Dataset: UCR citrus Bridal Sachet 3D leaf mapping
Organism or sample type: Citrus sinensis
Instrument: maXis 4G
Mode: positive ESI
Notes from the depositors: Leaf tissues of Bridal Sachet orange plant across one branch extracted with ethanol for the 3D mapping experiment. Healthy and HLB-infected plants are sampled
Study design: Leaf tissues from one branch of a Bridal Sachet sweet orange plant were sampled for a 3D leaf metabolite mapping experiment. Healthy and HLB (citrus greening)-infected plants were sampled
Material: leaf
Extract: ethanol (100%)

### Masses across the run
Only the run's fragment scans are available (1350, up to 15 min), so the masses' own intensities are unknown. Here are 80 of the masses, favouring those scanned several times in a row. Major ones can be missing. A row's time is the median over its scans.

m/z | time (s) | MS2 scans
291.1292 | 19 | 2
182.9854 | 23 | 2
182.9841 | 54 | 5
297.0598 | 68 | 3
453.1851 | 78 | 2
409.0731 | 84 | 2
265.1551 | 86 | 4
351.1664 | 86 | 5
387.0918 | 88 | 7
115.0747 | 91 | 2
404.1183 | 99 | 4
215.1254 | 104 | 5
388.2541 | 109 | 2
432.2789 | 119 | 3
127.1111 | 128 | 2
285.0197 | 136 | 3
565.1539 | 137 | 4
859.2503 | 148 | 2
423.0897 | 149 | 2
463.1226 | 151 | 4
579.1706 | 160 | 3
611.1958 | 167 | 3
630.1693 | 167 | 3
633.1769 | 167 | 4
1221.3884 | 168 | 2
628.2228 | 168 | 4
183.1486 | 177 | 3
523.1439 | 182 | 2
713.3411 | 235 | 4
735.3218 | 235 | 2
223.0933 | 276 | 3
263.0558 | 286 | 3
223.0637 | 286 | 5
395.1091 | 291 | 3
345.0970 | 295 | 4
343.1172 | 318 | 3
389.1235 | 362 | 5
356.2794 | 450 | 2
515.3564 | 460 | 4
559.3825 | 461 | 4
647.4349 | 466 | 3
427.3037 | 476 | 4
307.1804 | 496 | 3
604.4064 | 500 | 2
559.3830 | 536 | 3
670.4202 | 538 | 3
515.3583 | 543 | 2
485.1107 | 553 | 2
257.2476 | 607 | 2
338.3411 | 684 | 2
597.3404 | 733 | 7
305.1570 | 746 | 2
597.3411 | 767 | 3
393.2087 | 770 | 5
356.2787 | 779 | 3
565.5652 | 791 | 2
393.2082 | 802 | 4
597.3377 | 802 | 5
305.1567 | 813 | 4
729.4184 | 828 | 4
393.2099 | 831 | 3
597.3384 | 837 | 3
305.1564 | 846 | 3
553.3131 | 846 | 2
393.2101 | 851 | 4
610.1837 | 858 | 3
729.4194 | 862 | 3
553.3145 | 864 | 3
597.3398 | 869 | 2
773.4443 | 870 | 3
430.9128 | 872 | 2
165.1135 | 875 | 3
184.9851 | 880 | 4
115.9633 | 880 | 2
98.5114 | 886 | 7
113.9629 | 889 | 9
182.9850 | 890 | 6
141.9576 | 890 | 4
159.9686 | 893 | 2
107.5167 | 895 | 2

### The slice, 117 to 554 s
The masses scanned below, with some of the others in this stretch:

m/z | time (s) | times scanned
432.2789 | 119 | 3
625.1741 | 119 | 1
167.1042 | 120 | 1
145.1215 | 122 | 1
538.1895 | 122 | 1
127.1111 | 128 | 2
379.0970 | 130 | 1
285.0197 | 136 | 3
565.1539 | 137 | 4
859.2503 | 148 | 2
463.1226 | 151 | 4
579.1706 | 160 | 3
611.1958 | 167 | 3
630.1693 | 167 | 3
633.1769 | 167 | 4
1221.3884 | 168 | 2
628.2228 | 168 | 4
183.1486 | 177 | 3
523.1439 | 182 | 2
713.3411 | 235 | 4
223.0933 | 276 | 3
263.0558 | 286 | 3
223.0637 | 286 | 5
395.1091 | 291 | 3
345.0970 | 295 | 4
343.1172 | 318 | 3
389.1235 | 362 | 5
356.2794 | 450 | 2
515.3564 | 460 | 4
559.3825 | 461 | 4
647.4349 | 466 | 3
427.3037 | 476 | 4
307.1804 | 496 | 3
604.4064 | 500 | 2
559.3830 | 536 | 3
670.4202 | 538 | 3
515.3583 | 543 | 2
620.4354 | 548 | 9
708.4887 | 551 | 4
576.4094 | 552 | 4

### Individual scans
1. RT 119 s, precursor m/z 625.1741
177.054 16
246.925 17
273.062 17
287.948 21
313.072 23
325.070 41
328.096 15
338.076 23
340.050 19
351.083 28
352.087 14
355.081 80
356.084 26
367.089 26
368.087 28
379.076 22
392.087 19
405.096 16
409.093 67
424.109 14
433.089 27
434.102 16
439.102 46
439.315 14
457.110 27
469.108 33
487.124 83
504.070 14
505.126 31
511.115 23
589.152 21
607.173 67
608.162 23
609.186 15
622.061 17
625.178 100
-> Ion formula C28H33O16+; adduct and structure open. (p = 0.97).
Peak assignments: 625.178 C28H33O16+ precursor; 589.152 C28H29O14+ (loss of 2 H2O); 457.110 C23H21O10+ (loss of C5H12O6); 409.093 C15H21O13+; 367.089 C13H19O12+; 355.081 C19H15O7+; 351.083 C20H15O6+; 325.070 C18H13O6+; 313.072 C17H13O6+; 273.062 C11H13O8+; 177.054 C10H9O3+

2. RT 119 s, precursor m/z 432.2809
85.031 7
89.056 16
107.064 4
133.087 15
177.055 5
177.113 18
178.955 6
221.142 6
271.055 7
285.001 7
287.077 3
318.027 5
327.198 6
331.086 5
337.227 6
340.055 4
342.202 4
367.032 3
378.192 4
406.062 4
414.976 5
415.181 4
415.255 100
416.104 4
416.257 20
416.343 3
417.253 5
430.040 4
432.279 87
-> Likely Nonaethylene glycol, OCCOCCOCCOCCOCCOCCOCCOCCOCCO (C18H38O10, [M+NH4]+). This scan alone may not settle the call. (p = 0.81).
Peak assignments: 432.279 C18H42NO10+ precursor; 415.255 C18H39O10+ (loss of NH3); 327.198 C14H31O8+ (loss of C4H11NO2); 177.055 C10H9O3+
Candidates for C18H38O10 [M+NH4]+, with the chance of each: 81% Nonaethylene glycol, OCCOCCOCCOCCOCCOCCOCCOCCOCCO; 19% something else

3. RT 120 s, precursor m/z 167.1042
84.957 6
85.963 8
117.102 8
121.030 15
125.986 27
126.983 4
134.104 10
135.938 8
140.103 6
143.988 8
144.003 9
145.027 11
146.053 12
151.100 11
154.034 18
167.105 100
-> Tentative composition C6H11N6+. This scan alone may not settle the call.

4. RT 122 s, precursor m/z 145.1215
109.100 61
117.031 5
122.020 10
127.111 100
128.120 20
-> Ion C8H17O2+, likely [M+H]+ of C8H16O2; structure open. (p = 0.84).
Peak assignments: 127.111 C8H15O+ (loss of H2O); 109.100 C8H13+ (loss of 2 H2O)
Candidates for C8H16O2 [M+H]+, with the chance of each: 13% Tetrahydro-2,5-dimethyl-2H-pyranmethanol, CC1CCC(C)(CO)OC1; 87% something else

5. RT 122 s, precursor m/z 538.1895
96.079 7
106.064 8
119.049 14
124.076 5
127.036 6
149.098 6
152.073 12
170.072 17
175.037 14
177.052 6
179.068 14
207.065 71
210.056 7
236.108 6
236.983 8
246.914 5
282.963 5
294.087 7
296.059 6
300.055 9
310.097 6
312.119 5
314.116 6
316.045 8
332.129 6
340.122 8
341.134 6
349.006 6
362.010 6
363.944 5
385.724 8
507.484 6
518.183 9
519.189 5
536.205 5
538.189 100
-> Tentative composition C25H32NO12+. This scan alone may not settle the call. (p = 0.85).
Peak assignments: 538.189 C25H32NO12+ precursor; 340.122 C12H22NO10+ (loss of C13H10O2); 316.045 C15H10NO7+; 300.055 C8H14NO11+; 296.059 C9H14NO10+; 236.108 C16H14NO+; 210.056 C13H8NO2+; 207.065 C11H11O4+; 179.068 C10H11O3+; 175.037 C10H7O3+; 124.076 C7H10NO+; 119.049 C8H7O+; 106.064 C7H8N+; 96.079 C6H10N+

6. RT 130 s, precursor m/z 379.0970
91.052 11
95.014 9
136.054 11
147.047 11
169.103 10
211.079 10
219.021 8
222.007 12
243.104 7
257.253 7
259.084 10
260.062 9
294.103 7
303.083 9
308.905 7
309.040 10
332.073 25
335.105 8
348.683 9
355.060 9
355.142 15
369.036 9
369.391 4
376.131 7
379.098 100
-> Tentative composition C16H20NaO9+. This ion alone may not settle the call.

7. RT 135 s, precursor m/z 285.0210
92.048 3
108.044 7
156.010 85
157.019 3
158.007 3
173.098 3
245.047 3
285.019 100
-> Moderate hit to Sulfachloropyridazine, Nc1ccc(S(=O)(=O)Nc2ccc(Cl)nn2)cc1; C10H9ClN4O2S as [M+H]+. The formula is firmer than the structure. The isomer Sulfaclozine (Nc1ccc(S(=O)(=O)Nc2cncc(Cl)n2)cc1) fits about as well. Compound class: Benzene and substituted derivatives.
Peak assignments: 285.019 C10H10ClN4O2S+ precursor; 156.010 C6H6NO2S+ (loss of C4H4ClN3); 108.044 C6H6NO+ (loss of C4H4ClN3OS); 92.048 C6H6N+ (loss of C4H4ClN3O2S)

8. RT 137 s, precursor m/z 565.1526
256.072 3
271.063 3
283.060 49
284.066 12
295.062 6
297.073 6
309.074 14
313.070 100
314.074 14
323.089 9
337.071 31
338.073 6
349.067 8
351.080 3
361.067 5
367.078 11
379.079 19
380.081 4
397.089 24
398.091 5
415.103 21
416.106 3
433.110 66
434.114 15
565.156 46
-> Ion formula C26H29O14+; adduct and structure open. (p = 1.00). Likely class: Flavonoids.
Peak assignments: 565.156 C26H29O14+ precursor; 433.110 C21H21O10+ (loss of C5H8O4); 397.089 C21H17O8+ (loss of C5H12O6); 367.078 C20H15O7+ (loss of C6H14O7); 337.071 C19H13O6+; 323.089 C19H15O5+; 313.070 C17H13O6+; 309.074 C18H13O5+; 297.073 C17H13O5+; 295.062 C17H11O5+; 283.060 C16H11O5+

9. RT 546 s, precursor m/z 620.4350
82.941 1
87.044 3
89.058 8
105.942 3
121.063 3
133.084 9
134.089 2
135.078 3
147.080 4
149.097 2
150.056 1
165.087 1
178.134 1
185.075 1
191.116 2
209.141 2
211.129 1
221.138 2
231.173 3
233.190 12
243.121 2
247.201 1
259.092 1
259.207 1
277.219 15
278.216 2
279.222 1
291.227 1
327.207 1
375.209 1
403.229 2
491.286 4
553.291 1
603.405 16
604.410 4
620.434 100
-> Ion C32H62NO10+, likely [M+NH4]+ of C32H58O10; structure open. (p = 0.82). Likely class: Phenol ethers.
Peak assignments: 620.434 C32H62NO10+ precursor; 603.405 C32H59O10+ (loss of NH3); 491.286 C24H43O10+ (loss of C8H19N); 403.229 C20H35O8+; 327.207 C25H27+; 259.207 C18H27O+; 243.121 C12H19O5+; 231.173 C16H23O+; 221.138 C10H21O5+; 150.056 C8H8NO2+; 149.097 C10H13O+; 147.080 C10H11O+; 87.044 C4H7O2+
Candidates for C32H58O10 [M+NH4]+, with the chance of each: 38% CCCCCCCCc1ccc(OCCOCCOCCOCCOCCOCCOCCOCCOCCO)cc1; 8% CC(C)CCCCCc1ccc(OCCOCCOCCOCCOCCOCCOCCOCCOCCO)cc1; 54% something else

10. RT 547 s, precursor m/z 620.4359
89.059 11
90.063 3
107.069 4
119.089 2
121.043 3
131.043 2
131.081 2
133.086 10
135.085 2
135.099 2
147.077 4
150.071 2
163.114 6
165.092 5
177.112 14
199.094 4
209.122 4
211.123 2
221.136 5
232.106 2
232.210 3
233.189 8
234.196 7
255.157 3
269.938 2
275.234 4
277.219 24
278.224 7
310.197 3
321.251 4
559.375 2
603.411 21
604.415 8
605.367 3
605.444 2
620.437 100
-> Ion C32H62NO10+, likely [M+NH4]+ of C32H58O10; structure open. (p = 0.81). Likely class: Phenol ethers.
Peak assignments: 620.437 C32H62NO10+ precursor; 603.411 C32H59O10+ (loss of NH3); 275.234 C19H31O+; 255.157 C14H23O4+; 221.136 C10H21O5+; 199.094 C10H15O4+; 177.112 C8H17O4+; 165.092 C10H13O2+; 133.086 C6H13O3+; 107.069 C4H11O3+; 89.059 C4H9O2+
Candidates for C32H58O10 [M+NH4]+, with the chance of each: 44% CCCCCCCCc1ccc(OCCOCCOCCOCCOCCOCCOCCOCCOCCO)cc1; 10% CC(C)CCCCCc1ccc(OCCOCCOCCOCCOCCOCCOCCOCCOCCO)cc1; 3% Igepal CA, CC(C)(C)CC(C)(C)c1ccc(OCCOCCOCCOCCOCCOCCOCCOCCOCCO)cc1; 43% something else

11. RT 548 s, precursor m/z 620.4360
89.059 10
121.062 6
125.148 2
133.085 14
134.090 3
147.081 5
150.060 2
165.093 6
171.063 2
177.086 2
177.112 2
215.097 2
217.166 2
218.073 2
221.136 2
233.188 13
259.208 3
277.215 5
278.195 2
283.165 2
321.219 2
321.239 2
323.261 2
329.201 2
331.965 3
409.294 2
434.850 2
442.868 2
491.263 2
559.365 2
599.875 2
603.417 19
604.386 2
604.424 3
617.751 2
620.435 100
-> Ion C32H62NO10+, likely [M+NH4]+ of C32H58O10; structure open.

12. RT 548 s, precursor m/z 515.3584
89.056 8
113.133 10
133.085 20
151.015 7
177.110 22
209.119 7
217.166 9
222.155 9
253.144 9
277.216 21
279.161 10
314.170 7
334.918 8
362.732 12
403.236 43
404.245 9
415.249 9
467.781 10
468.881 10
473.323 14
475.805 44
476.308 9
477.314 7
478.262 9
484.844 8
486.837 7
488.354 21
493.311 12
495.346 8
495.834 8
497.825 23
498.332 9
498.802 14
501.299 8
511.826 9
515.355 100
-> Tentative composition C28H51O8+.

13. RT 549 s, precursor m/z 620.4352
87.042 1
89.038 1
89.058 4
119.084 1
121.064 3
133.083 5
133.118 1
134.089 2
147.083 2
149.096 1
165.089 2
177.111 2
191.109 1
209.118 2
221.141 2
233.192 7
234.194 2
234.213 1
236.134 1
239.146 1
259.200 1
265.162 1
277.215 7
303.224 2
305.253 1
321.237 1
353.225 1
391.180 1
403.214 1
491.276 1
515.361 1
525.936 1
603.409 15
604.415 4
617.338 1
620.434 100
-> [M+NH4]+ of C32H58O10; best candidate, uncertain: Igepal CA, CC(C)(C)CC(C)(C)c1ccc(OCCOCCOCCOCCOCCOCCOCCOCCOCCO)cc1. (p = 0.57). Likely class: Benzene and substituted derivatives.
Peak assignments: 620.434 C32H62NO10+ precursor; 603.409 C32H59O10+ (loss of NH3); 277.215 C18H29O2+; 265.162 C12H25O6+; 239.146 C10H23O6+; 209.118 C12H17O3+; 177.111 C8H17O4+; 149.096 C10H13O+; 121.064 C8H9O+; 119.084 C9H11+; 89.058 C4H9O2+; 89.038 C7H5+; 87.042 C4H7O2+
Candidates for C32H58O10 [M+NH4]+, with the chance of each: 57% Igepal CA, CC(C)(C)CC(C)(C)c1ccc(OCCOCCOCCOCCOCCOCCOCCOCCOCCO)cc1; 13% CCCCCCCCc1ccc(OCCOCCOCCOCCOCCOCCOCCOCCOCCO)cc1; 30% something else

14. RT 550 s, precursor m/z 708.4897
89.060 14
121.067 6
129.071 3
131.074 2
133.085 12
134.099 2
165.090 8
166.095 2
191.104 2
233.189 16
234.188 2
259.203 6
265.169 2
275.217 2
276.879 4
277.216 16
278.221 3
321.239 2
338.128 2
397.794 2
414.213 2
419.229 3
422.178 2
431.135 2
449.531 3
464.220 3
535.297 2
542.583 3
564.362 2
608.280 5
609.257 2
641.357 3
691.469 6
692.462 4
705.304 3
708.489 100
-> Tentative composition C36H70NO12+. (p = 0.63).
Peak assignments: 708.489 C36H70NO12+ precursor; 419.229 C20H35O9+; 321.239 C20H33O3+; 277.216 C18H29O2+; 259.203 C18H27O+; 165.090 C10H13O2+; 133.085 C6H13O3+; 89.060 C4H9O2+

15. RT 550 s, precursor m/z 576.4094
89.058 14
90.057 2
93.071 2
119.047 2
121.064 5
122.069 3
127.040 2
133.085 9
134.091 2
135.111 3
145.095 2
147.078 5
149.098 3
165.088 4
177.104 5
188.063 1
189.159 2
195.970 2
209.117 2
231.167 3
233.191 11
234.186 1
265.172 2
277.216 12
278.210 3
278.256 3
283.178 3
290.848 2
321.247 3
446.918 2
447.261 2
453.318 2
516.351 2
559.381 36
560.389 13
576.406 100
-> Tentatively Anapoe-X-114, CC(C)(C)CC(C)(C)c1ccc(OCCOCCOCCOCCOCCOCCOCCOCCO)cc1 or a related isomer (C30H54O9, [M+NH4]+). (p = 0.51).
Peak assignments: 576.406 C30H58NO9+ precursor; 559.381 C30H55O9+ (loss of NH3); 516.351 C27H50NO8+ (loss of C3H8O); 447.261 C22H39O9+ (loss of C8H19N); 278.210 C17H28NO2+; 277.216 C18H29O2+; 234.186 C15H24NO+; 209.117 C12H17O3+; 195.970 C3H2NO9+; 133.085 C6H13O3+; 121.064 C8H9O+; 93.071 C7H9+; 89.058 C4H9O2+
Candidates for C30H54O9 [M+NH4]+, with the chance of each: 44% Anapoe-X-114, CC(C)(C)CC(C)(C)c1ccc(OCCOCCOCCOCCOCCOCCOCCOCCO)cc1; 23% CCCCCCCCc1ccc(OCCOCCOCCOCCOCCOCCOCCOCCO)cc1; 33% something else

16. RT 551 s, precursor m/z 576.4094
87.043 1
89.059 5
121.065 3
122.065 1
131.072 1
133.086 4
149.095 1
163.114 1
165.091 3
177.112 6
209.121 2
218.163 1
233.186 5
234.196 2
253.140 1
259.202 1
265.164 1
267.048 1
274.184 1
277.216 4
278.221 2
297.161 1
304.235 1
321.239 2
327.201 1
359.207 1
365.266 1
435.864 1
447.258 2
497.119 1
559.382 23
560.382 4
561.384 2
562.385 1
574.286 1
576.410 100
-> [M+NH4]+ of C30H54O9; best candidate, uncertain: Anapoe-X-114, CC(C)(C)CC(C)(C)c1ccc(OCCOCCOCCOCCOCCOCCOCCOCCO)cc1. This scan alone may not settle the call. (p = 0.53).
Peak assignments: 576.410 C30H58NO9+ precursor; 560.382 C29H54NO9+ (loss of CH4); 559.382 C30H55O9+ (loss of NH3); 447.258 C22H39O9+ (loss of C8H19N); 359.207 C18H31O7+; 277.216 C18H29O2+; 259.202 C18H27O+; 177.112 C8H17O4+; 165.091 C10H13O2+; 149.095 C10H13O+; 133.086 C6H13O3+; 121.065 C8H9O+; 89.059 C4H9O2+; 87.043 C4H7O2+
Candidates for C30H54O9 [M+NH4]+, with the chance of each: 53% Anapoe-X-114, CC(C)(C)CC(C)(C)c1ccc(OCCOCCOCCOCCOCCOCCOCCOCCO)cc1; 4% CCCCCCCCc1ccc(OCCOCCOCCOCCOCCOCCOCCOCCO)cc1; 43% something else

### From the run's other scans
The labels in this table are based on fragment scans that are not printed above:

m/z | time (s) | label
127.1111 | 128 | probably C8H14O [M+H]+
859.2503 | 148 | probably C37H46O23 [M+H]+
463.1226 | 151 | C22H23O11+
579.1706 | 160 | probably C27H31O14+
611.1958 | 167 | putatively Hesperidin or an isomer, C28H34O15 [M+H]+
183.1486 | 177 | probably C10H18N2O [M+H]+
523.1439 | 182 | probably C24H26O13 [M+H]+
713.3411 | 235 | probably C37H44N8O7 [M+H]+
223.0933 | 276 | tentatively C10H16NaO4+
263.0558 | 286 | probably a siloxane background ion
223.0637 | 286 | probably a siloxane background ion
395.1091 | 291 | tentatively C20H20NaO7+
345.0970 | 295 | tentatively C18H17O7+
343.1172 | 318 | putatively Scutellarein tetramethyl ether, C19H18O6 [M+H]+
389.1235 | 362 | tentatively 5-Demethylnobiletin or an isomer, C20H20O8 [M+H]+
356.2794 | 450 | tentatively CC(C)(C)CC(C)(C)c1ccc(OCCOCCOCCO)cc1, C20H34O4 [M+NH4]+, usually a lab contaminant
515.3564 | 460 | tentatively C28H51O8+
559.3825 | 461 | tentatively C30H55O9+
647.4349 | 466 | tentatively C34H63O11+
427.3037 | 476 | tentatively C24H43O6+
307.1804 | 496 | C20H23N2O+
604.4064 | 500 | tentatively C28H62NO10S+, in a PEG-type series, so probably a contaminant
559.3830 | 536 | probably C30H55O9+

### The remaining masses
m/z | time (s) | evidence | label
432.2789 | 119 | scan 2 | likely Nonaethylene glycol, C18H38O10 [M+NH4]+, usually a lab contaminant
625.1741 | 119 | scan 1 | C28H33O16+
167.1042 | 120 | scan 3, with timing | tentatively C6H11N6+, though it may just be [M+Na]+ of the molecule that gives 145.1215 (C8H16O2)
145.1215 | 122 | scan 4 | probably C8H16O2 [M+H]+
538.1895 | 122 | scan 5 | tentatively C25H32NO12+
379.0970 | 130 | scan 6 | tentatively C16H20NaO9+
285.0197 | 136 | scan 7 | tentatively Sulfachloropyridazine or an isomer, C10H9ClN4O2S [M+H]+, often an added standard
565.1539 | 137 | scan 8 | C26H29O14+
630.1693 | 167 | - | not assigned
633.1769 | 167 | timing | probably [M+Na]+ of the molecule that gives 611.1958 (putatively Hesperidin or an isomer)
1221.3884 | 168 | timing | probably [2M+H]+ of the molecule that gives 611.1958 (putatively Hesperidin or an isomer)
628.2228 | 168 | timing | probably [M+NH4]+ of the molecule that gives 611.1958 (putatively Hesperidin or an isomer)
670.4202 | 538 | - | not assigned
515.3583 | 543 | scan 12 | tentatively C28H51O8+
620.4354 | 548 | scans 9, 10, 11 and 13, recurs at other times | tentatively Igepal CA, C32H58O10 [M+NH4]+, usually a lab contaminant (perhaps background, or a peak's tail)
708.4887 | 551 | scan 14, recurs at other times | tentatively C36H70NO12+ (perhaps background, or a peak's tail)
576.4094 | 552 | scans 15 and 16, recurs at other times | tentatively Anapoe-X-114 or an isomer, C30H54O9 [M+NH4]+, usually a lab contaminant (perhaps background, or a peak's tail)

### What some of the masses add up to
- At 167 s, 4 masses probably come from one molecule, putatively Hesperidin or an isomer (C28H34O15): 611.1958 [M+H]+, 633.1769 [M+Na]+, 628.2228 [M+NH4]+ and 1221.3884 [2M+H]+.